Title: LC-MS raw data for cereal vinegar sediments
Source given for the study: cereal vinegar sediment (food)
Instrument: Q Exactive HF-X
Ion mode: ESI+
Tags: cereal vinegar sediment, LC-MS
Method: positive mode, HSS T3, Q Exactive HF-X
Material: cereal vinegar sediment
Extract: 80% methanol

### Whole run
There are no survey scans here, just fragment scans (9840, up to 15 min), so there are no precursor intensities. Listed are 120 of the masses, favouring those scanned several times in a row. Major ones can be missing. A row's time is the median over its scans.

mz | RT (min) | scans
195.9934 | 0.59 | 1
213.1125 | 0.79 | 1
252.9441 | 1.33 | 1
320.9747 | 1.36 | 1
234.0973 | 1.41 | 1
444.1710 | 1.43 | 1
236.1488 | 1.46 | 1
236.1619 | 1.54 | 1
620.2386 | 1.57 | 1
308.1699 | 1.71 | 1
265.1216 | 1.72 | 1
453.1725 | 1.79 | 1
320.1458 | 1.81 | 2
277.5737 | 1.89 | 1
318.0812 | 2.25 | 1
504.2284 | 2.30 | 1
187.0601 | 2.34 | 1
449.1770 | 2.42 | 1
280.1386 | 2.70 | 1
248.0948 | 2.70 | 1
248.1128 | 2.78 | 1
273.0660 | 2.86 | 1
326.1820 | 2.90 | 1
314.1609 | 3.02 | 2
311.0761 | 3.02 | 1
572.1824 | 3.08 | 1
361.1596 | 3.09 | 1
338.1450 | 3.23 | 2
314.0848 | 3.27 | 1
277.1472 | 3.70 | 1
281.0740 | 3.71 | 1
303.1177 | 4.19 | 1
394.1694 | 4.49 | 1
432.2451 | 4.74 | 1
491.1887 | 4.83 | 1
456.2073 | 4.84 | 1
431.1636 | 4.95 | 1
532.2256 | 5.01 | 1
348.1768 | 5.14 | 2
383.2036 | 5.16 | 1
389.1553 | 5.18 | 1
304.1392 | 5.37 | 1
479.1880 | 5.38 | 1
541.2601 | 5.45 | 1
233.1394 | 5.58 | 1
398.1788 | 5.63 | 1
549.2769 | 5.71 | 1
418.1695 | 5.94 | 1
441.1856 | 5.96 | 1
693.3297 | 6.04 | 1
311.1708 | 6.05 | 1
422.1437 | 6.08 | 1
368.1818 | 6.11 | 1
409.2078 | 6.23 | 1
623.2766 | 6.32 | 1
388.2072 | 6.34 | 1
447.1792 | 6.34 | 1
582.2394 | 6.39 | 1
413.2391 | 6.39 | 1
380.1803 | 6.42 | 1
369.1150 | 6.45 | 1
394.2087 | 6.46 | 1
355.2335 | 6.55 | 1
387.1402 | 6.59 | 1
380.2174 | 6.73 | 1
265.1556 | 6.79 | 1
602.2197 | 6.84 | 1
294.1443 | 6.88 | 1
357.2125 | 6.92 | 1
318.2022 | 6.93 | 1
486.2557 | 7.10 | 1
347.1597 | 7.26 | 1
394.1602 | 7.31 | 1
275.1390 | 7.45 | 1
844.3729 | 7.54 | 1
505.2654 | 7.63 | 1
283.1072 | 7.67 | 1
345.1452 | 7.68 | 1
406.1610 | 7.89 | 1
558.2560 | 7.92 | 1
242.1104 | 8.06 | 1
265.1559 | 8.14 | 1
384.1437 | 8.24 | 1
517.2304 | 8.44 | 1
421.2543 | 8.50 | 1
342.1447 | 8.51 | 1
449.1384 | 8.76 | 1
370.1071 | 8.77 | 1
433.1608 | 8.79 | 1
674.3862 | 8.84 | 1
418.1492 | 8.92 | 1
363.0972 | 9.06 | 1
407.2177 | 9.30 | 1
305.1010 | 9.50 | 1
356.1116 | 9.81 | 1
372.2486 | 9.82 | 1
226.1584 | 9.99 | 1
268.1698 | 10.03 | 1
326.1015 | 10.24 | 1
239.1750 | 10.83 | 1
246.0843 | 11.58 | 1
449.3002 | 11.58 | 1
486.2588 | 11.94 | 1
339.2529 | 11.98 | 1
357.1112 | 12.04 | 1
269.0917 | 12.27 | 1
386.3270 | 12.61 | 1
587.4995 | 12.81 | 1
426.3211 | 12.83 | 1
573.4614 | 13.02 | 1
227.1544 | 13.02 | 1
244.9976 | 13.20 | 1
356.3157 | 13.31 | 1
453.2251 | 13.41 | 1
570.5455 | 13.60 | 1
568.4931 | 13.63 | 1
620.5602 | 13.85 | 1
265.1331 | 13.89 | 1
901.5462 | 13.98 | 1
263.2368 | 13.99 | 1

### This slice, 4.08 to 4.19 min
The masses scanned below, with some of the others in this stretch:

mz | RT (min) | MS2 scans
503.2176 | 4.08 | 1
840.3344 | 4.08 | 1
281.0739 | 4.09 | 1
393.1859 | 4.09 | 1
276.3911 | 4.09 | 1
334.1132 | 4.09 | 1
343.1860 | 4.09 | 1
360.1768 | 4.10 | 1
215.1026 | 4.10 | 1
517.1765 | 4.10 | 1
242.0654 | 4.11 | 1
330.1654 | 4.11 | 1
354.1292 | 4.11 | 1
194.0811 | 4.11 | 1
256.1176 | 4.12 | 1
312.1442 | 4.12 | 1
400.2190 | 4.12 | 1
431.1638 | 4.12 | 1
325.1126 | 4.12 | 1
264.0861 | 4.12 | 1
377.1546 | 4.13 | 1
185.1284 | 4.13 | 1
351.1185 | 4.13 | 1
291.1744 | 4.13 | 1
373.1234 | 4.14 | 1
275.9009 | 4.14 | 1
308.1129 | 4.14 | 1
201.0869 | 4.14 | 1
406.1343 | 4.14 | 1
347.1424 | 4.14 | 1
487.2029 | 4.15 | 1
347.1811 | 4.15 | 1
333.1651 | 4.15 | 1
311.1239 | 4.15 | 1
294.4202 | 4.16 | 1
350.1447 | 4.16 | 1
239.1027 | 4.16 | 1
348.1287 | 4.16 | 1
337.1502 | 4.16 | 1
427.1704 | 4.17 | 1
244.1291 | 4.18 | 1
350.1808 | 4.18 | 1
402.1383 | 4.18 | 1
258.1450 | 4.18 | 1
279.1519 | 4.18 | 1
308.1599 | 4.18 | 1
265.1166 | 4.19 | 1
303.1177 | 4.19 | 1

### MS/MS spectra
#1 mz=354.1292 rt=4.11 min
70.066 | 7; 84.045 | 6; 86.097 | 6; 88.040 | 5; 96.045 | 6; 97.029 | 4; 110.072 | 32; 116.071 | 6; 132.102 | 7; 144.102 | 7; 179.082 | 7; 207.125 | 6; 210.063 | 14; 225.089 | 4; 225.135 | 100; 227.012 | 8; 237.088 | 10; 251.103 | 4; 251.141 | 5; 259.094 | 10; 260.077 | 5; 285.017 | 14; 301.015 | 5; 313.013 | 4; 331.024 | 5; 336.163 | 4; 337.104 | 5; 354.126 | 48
Fragments with one fitting formula: 144.102 C7H14NO2+, 116.071 C5H10NO2+, 110.072 C5H8N3+, 96.045 C5H6NO+, 88.040 C3H6NO2+, 86.097 C5H12N+, 84.045 C4H6NO+. Often a marker: 110.072 (histidine immonium); isomers are possible. No formula scored well. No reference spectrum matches.

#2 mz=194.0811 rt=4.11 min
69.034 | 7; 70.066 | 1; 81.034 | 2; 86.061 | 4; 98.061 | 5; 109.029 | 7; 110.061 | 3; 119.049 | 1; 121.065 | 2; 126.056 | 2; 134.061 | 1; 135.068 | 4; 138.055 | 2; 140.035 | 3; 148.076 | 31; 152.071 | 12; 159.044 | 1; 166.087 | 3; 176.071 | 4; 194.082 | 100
Composition C10H12NO3+; not identified further. May be an in-source fragment.
Peaks: 69.034 = C4H5O+ (loss of C6H7NO2); 81.034 = C5H5O+ (loss of C5H7NO2); 86.061 = C4H8NO+ (loss of C6H4O2); 98.061 = C5H8NO+ (loss of C5H4O2); 109.029 = C6H5O2+ (loss of C4H7NO); 110.061 = C6H8NO+ (loss of C4H4O2); 121.065 = C8H9O+ (loss of C2H3NO2); 126.056 = C6H8NO2+ (loss of C4H4O); 135.068 = C8H9NO+•; 138.055 = C7H8NO2+ (loss of C3H4O); 140.035 = C6H6NO3+ (loss of C4H6); 148.076 = C9H10NO+ (loss of CH2O2); 152.071 = C8H10NO2+ (loss of C2H2O); 166.087 = C9H12NO2+ (loss of CO); 176.071 = C10H10NO2+ (loss of H2O); 194.082 = C10H12NO3+ (precursor)

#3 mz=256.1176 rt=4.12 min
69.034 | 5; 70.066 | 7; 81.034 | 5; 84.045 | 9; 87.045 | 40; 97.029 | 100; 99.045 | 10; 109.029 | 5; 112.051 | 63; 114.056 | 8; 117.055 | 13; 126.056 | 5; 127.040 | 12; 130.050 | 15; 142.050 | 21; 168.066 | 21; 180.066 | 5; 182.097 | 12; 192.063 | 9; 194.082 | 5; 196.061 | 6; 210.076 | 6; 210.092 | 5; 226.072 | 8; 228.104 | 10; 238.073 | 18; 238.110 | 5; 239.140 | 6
Fragments with one fitting formula: 168.066 C8H10NO3+, 142.050 C6H8NO3+, 130.050 C5H8NO3+, 127.040 C6H7O3+, 117.055 C5H9O3+, 114.056 C5H8NO2+, 112.051 C4H6N3O+, 109.029 C6H5O2+, 99.045 C5H7O2+, 97.029 C5H5O2+, 87.045 C4H7O2+, 84.045 C4H6NO+, 81.034 C5H5O+, 70.066 C4H8N+. No formula scored well. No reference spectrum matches.

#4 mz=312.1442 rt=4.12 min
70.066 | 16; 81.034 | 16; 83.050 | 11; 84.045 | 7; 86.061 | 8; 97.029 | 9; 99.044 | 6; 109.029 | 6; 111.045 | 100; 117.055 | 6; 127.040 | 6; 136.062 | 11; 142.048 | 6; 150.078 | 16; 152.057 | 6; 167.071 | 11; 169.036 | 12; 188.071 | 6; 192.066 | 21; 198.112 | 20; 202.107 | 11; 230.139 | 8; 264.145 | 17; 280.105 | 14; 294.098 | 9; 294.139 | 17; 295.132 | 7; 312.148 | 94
Tentative formulas, best first: C15H22NO6+ 0.52. Under C15H22NO6+: assigned product ions: 230.139 C11H20NO4+, 202.107 C9H16NO4+, 198.112 C10H16NO3+, 192.066 C10H10NO3+, 167.071 C9H11O3+, 150.078 C5H12NO4+, 136.062 C4H10NO4+, 127.040 C6H7O3+, 117.055 C5H9O3+, 111.045 C6H7O2+, 109.029 C6H5O2+, 99.044 C5H7O2+, 97.029 C5H5O2+, 86.061 C4H8NO+, 84.045 C4H6NO+, 83.050 C5H7O+, 81.034 C5H5O+, 70.066 C4H8N+. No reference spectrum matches.

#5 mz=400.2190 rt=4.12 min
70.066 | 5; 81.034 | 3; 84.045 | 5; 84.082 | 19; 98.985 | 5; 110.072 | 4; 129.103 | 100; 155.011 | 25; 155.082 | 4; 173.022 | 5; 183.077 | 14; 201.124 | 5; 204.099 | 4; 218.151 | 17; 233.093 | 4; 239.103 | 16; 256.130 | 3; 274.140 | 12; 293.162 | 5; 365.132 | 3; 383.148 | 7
Fragments with one fitting formula: 129.103 C6H13N2O+, 84.082 C5H10N+, 70.066 C4H8N+. Often a marker: 84.082 (lysine or pipecolate immonium); isomers are possible. Tentative formulas, best first: C17H30N5O6+ 0.17. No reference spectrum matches.

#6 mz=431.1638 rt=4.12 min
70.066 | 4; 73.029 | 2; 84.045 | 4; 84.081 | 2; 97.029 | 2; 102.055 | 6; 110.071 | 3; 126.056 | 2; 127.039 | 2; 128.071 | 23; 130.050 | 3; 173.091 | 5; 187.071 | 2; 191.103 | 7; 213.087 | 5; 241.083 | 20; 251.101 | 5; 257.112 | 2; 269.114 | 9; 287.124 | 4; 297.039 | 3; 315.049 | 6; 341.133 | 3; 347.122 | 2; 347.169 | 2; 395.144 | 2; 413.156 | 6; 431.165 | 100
Best ion formula, uncertain: C16H28N2NaO10+. Another ion of the same compound would help confirm this.
Peaks: 70.066 = C4H8N+; 73.029 = C3H5O2+; 84.045 = C4H6NO+; 84.081 = C5H10N+; 97.029 = C5H5O2+; 102.055 = C4H8NO2+; 126.056 = C6H8NO2+; 127.039 = C6H7O3+; 128.071 = C6H10NO2+; 130.050 = C5H8NO3+; 173.091 = C5H14N2NaO3+; 187.071 = C7H11N2O4+; 191.103 = C7H15N2O4+; 241.083 = C10H13N2O5+; 251.101 = C10H16N2NaO4+ (loss of C6H12O6); 257.112 = C9H18N2NaO5+ (loss of C7H10O5); 269.114 = C12H17N2O5+; 287.124 = C10H20N2NaO6+ (loss of C6H8O4); 341.133 = C13H22N2NaO7+ (loss of C3H6O3); 347.122 = C14H21NO9+•; 413.156 = C16H26N2NaO9+ (loss of H2O); 431.165 = C16H28N2NaO10+ (precursor)

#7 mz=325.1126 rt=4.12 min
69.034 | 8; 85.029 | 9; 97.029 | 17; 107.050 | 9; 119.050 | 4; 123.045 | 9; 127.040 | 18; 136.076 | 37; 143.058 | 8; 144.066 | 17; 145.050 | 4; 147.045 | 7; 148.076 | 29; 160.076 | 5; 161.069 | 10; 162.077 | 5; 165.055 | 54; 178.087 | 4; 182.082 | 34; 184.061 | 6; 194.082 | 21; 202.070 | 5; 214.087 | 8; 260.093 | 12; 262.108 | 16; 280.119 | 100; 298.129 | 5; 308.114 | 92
Fragments with one fitting formula: 162.077 C6H12NO4+, 160.076 C10H10NO+, 144.066 C6H10NO3+, 127.040 C6H7O3+, 123.045 C7H7O2+, 107.050 C7H7O+, 97.029 C5H5O2+, 85.029 C4H5O2+, 69.034 C4H5O+. No formula scored well. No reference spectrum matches.

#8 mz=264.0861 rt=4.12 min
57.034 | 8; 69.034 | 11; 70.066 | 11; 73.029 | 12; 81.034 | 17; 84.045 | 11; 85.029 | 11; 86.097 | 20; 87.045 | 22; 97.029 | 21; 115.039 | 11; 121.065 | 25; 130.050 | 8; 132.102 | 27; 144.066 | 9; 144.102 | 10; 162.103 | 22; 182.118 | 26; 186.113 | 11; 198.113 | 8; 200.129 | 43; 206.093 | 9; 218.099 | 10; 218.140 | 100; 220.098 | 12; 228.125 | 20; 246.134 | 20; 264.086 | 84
Mass differences fit CO2 to 220.098. Fragments with one fitting formula: 144.102 C7H14NO2+, 144.066 C6H10NO3+, 130.050 C5H8NO3+, 121.065 C8H9O+, 115.039 C5H7O3+, 97.029 C5H5O2+, 87.045 C4H7O2+, 86.097 C5H12N+, 85.029 C4H5O2+, 84.045 C4H6NO+, 81.034 C5H5O+, 73.029 C3H5O2+, 70.066 C4H8N+, 69.034 C4H5O+, 57.034 C3H5O+. Often a marker: 86.097 (leucine or isoleucine immonium); isomers are possible. No formula scored well. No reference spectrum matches.

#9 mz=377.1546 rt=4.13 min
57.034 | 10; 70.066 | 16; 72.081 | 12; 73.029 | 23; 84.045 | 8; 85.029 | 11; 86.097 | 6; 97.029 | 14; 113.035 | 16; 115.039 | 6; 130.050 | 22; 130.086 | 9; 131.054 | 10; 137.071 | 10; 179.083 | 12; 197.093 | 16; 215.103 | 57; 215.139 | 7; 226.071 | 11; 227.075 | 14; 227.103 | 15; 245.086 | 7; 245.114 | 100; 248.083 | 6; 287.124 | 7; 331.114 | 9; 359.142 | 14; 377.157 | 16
C15H25N2O9+; most likely C15H24N2O9 as [M+H]+. No structure assigned.
Peaks: 57.034 = C3H5O+; 70.066 = C4H8N+; 72.081 = C4H10N+; 73.029 = C3H5O2+; 84.045 = C4H6NO+; 85.029 = C4H5O2+; 86.097 = C5H12N+; 97.029 = C5H5O2+; 113.035 = C4H5N2O2+; 115.039 = C5H7O3+; 130.050 = C5H8NO3+; 130.086 = C6H12NO2+; 137.071 = C7H9N2O+; 179.083 = C9H11N2O2+ (loss of C6H14O7); 197.093 = C9H13N2O3+ (loss of C6H12O6); 215.103 = C9H15N2O4+ (loss of C6H10O5); 215.139 = C10H19N2O3+ (loss of C5H6O6); 226.071 = C10H12NO5+ (loss of C5H13NO4); 227.103 = C10H15N2O4+ (loss of C5H10O5); 245.114 = C10H17N2O5+ (loss of C5H8O4); 287.124 = C12H19N2O6+ (loss of C3H6O3); 331.114 = C13H19N2O8+ (loss of C2H6O); 377.157 = C15H25N2O9+ (precursor)

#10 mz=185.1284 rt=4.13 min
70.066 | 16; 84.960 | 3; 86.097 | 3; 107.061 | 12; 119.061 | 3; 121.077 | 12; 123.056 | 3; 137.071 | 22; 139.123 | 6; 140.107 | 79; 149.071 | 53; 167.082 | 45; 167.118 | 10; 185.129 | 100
Composition C9H17N2O2+; not identified further.
Peaks: 70.066 = C4H8N+ (loss of C5H9NO2); 107.061 = C6H7N2+; 121.077 = C7H9N2+; 137.071 = C7H9N2O+; 139.123 = C8H15N2+ (loss of CH2O2); 140.107 = C8H14NO+ (loss of CH3NO); 167.118 = C9H15N2O+ (loss of H2O); 185.129 = C9H17N2O2+ (precursor)

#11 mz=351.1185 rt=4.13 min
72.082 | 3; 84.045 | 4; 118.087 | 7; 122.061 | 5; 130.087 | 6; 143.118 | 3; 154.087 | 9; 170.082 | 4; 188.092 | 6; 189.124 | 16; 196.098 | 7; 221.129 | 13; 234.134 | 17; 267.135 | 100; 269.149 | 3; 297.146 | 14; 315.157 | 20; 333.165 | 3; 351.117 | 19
Tentative formulas, best first: C16H19N2O7+ 0.71. Top candidate: [M+H]+ of C16H18N2O7. Under C16H19N2O7+: fragments: 267.135 C13H19N2O4+, 221.129 C12H17N2O2+, 196.098 C10H14NO3+, 188.092 C8H14NO4+, 154.087 C8H12NO2+, 130.087 C6H12NO2+, 122.061 C7H8NO+, 118.087 C5H12NO2+, 84.045 C4H6NO+. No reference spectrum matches.

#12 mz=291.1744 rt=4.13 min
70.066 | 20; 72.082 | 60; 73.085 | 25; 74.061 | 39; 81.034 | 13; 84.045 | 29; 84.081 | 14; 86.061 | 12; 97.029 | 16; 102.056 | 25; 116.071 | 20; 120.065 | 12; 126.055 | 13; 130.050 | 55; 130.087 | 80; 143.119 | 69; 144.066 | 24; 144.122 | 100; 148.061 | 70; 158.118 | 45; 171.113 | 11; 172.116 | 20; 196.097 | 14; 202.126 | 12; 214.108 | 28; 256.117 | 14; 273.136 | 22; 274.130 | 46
Fragments with one fitting formula: 158.118 C8H16NO2+, 143.119 C7H15N2O+, 130.087 C6H12NO2+, 130.050 C5H8NO3+, 116.071 C5H10NO2+, 102.056 C4H8NO2+, 86.061 C4H8NO+, 84.081 C5H10N+, 84.045 C4H6NO+, 81.034 C5H5O+, 72.082 C4H10N+, 70.066 C4H8N+. Often a marker: 84.045 (glutamate or glutamine fragment), 70.066 (proline immonium); isomers are possible. No formula scored well. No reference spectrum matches.

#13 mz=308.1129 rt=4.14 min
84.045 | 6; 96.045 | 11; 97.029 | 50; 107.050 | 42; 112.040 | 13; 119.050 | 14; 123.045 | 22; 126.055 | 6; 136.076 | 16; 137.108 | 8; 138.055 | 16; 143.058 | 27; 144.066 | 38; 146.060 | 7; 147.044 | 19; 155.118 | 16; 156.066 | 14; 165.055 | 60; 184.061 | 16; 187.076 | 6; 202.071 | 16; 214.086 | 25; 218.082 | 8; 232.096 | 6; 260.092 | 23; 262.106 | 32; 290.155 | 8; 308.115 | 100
Composition C15H18NO6+; not identified further. Class: Carboxylic acids and derivatives.
Peaks: 84.045 = C4H6NO+; 96.045 = C5H6NO+; 97.029 = C5H5O2+; 107.050 = C7H7O+; 112.040 = C5H6NO2+ (loss of C10H12O4); 119.050 = C8H7O+ (loss of C7H11NO5); 123.045 = C7H7O2+ (loss of C8H11NO4); 126.055 = C6H8NO2+ (loss of C9H10O4); 136.076 = C8H10NO+ (loss of C7H8O5); 138.055 = C7H8NO2+ (loss of C8H10O4); 144.066 = C6H10NO3+ (loss of C9H8O3); 146.060 = C9H8NO+ (loss of C6H10O5); 147.044 = C9H7O2+ (loss of C6H11NO4); 156.066 = C7H10NO3+ (loss of C8H8O3); 165.055 = C9H9O3+ (loss of C6H9NO3); 184.061 = C8H10NO4+ (loss of C7H8O2); 187.076 = C12H11O2+ (loss of C3H7NO4); 202.071 = C8H12NO5+ (loss of C7H6O); 214.086 = C13H12NO2+ (loss of C2H6O4); 218.082 = C12H12NO3+ (loss of C3H6O3); 260.092 = C14H14NO4+ (loss of CH4O2); 308.115 = C15H18NO6+ (precursor)

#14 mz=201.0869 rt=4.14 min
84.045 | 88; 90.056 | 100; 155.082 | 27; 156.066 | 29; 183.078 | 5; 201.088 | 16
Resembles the [M+H]+ spectrum of Pyroglutamylglycine (O=C(O)CNC(=O)C1CCC(=O)N1, m/z 187.0713); the precursor differs by +CH2. So [M+H]+ of C8H12N2O4. The link is tentative.
Peaks: 84.045 = C4H6NO+ (loss of C4H7NO3); 90.056 = C3H8NO2+ (loss of C5H5NO2); 155.082 = C7H11N2O2+ (loss of CH2O2); 156.066 = C7H10NO3+ (loss of CH3NO); 183.078 = C8H11N2O3+ (loss of H2O); 201.088 = C8H13N2O4+ (precursor)

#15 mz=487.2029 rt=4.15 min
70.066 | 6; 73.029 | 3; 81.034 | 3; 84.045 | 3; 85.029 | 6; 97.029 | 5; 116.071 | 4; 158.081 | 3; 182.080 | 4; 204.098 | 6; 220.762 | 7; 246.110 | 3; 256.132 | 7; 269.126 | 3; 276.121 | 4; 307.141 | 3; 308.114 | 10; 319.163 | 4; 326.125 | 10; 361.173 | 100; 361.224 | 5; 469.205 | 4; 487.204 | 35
Fragments with one fitting formula: 97.029 C5H5O2+, 85.029 C4H5O2+. No formula scored well. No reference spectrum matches.

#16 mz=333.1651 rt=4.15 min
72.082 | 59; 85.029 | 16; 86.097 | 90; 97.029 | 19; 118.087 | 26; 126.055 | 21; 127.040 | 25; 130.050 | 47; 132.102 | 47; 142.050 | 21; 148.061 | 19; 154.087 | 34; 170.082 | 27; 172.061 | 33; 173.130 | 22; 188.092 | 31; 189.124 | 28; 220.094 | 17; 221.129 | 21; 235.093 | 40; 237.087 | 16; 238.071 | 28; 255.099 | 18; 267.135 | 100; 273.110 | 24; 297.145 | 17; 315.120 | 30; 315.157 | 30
Composition C14H25N2O7+; not identified further. Another ion of the same compound would help confirm this.
Peaks: 72.082 = C4H10N+; 85.029 = C4H5O2+; 86.097 = C5H12N+; 97.029 = C5H5O2+; 118.087 = C5H12NO2+; 126.055 = C6H8NO2+; 127.040 = C6H7O3+; 130.050 = C5H8NO3+; 132.102 = C6H14NO2+; 142.050 = C6H8NO3+ (loss of C8H17NO4); 148.061 = C5H10NO4+ (loss of C9H15NO3); 154.087 = C8H12NO2+ (loss of C6H13NO5); 170.082 = C8H12NO3+ (loss of C6H13NO4); 172.061 = C7H10NO4+ (loss of C7H15NO3); 173.130 = C8H17N2O2+ (loss of C6H8O5); 188.092 = C8H14NO4+ (loss of C6H11NO3); 189.124 = C8H17N2O3+ (loss of C6H8O4); 221.129 = C12H17N2O2+; 235.093 = C8H15N2O6+ (loss of C6H10O); 237.087 = C11H13N2O4+; 238.071 = C11H12NO5+; 255.099 = C11H15N2O5+; 267.135 = C13H19N2O4+; 273.110 = C11H17N2O6+ (loss of C3H8O); 315.157 = C14H23N2O6+ (loss of H2O)

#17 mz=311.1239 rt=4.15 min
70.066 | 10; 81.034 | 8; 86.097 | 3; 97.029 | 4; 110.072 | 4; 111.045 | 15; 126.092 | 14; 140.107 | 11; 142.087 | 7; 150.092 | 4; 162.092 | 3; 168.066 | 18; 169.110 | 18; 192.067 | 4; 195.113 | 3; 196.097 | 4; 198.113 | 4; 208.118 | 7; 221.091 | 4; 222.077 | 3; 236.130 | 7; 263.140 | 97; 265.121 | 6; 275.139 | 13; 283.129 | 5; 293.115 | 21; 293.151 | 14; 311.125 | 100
Formula only (level 4): C14H18N2O6, [M+H]+.
Peaks: 70.066 = C4H8N+; 81.034 = C5H5O+; 97.029 = C5H5O2+; 111.045 = C6H7O2+; 126.092 = C7H12NO+ (loss of C7H7NO5); 140.107 = C8H14NO+ (loss of C6H5NO5); 142.087 = C7H12NO2+ (loss of C7H7NO4); 168.066 = C8H10NO3+ (loss of C6H9NO3); 192.067 = C10H10NO3+ (loss of C4H9NO3); 196.097 = C10H14NO3+ (loss of C4H5NO3); 198.113 = C10H16NO3+ (loss of C4H3NO3); 236.130 = C13H18NO3+ (loss of CHNO3); 283.129 = C13H19N2O5+ (loss of CO); 293.115 = C14H17N2O5+ (loss of H2O); 311.125 = C14H19N2O6+ (precursor)

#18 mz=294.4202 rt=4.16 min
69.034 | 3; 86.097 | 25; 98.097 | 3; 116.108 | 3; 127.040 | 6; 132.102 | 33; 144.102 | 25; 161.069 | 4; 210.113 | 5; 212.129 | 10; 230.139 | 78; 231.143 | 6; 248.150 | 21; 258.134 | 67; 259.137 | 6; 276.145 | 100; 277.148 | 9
Fragments with one fitting formula: 86.097 C5H12N+. Often a marker: 86.097 (leucine or isoleucine immonium); isomers are possible. No formula scored well. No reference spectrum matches.

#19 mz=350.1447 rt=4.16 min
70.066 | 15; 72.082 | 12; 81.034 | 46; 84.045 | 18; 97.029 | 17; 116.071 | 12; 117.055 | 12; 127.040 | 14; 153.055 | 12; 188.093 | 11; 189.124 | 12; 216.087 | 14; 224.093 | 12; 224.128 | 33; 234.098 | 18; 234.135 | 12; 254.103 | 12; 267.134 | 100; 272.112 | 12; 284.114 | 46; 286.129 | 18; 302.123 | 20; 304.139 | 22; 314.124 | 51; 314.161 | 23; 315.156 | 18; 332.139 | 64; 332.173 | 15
Best ion formula, uncertain: C14H24NO9+.
Peaks: 70.066 = C4H8N+; 72.082 = C4H10N+; 81.034 = C5H5O+; 84.045 = C4H6NO+; 97.029 = C5H5O2+; 116.071 = C5H10NO2+; 117.055 = C5H9O3+; 127.040 = C6H7O3+; 153.055 = C8H9O3+ (loss of C6H15NO6); 188.093 = C8H14NO4+ (loss of C6H10O5); 216.087 = C9H14NO5+ (loss of C5H10O4); 224.093 = C11H14NO4+; 224.128 = C12H18NO3+ (loss of C2H6O6); 234.098 = C9H16NO6+ (loss of C5H8O3); 234.135 = C10H20NO5+ (loss of C4H4O4); 254.103 = C12H16NO5+; 284.114 = C13H18NO6+; 286.129 = C13H20NO6+ (loss of CH2O2 + H2O); 314.124 = C14H20NO7+ (loss of 2 H2O)

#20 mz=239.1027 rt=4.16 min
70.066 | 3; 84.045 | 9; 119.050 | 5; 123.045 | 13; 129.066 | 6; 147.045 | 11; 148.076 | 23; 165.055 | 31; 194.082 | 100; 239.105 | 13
Composition C11H15N2O4+; not identified further. Class: Carboxylic acids and derivatives.
Peaks: 84.045 = C4H6NO+ (loss of C7H9NO3); 119.050 = C8H7O+ (loss of C3H8N2O3); 123.045 = C7H7O2+ (loss of C4H8N2O2); 129.066 = C5H9N2O2+ (loss of C6H6O2); 147.045 = C9H7O2+ (loss of C2H8N2O2); 148.076 = C9H10NO+ (loss of C2H5NO3); 165.055 = C9H9O3+ (loss of C2H6N2O); 194.082 = C10H12NO3+ (loss of CH3NO); 239.105 = C11H15N2O4+ (precursor)

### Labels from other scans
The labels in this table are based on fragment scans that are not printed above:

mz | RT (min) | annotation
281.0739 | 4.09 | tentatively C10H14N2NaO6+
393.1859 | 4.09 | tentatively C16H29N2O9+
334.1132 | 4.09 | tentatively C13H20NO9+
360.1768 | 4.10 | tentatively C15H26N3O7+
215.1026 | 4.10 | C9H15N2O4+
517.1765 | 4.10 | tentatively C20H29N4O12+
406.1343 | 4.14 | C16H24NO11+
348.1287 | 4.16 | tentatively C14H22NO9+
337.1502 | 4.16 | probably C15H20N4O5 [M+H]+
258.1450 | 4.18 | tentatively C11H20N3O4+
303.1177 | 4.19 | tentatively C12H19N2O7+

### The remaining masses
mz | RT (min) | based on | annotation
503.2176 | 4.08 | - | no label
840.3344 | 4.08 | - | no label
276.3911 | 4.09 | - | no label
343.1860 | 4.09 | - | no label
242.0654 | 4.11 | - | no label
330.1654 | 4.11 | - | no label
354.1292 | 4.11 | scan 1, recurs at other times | no label (perhaps background, or a peak's tail)
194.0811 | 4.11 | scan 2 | C10H12NO3+
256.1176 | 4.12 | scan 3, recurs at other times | no label (perhaps background, or a peak's tail)
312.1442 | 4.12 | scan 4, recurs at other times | no label (perhaps background, or a peak's tail)
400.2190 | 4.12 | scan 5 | no label
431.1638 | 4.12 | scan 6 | tentatively C16H28N2NaO10+
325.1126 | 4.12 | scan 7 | no label
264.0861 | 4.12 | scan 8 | no label
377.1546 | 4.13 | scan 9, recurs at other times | probably C15H24N2O9 [M+H]+ (perhaps background, or a peak's tail)
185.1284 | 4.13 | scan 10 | C9H17N2O2+
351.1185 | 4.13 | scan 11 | no label
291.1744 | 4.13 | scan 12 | no label
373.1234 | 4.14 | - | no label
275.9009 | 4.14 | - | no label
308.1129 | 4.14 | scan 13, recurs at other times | C15H18NO6+ (perhaps background, or a peak's tail)
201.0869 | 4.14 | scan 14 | probably C8H12N2O4 [M+H]+
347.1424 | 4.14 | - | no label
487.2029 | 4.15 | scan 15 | no label
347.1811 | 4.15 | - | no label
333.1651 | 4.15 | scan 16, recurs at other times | probably C14H25N2O7+ (perhaps background, or a peak's tail)
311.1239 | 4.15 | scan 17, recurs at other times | probably C14H18N2O6 [M+H]+ (perhaps background, or a peak's tail)
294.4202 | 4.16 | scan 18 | no label
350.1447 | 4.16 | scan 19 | tentatively C14H24NO9+
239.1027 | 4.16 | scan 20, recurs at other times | C11H15N2O4+ (perhaps background, or a peak's tail)
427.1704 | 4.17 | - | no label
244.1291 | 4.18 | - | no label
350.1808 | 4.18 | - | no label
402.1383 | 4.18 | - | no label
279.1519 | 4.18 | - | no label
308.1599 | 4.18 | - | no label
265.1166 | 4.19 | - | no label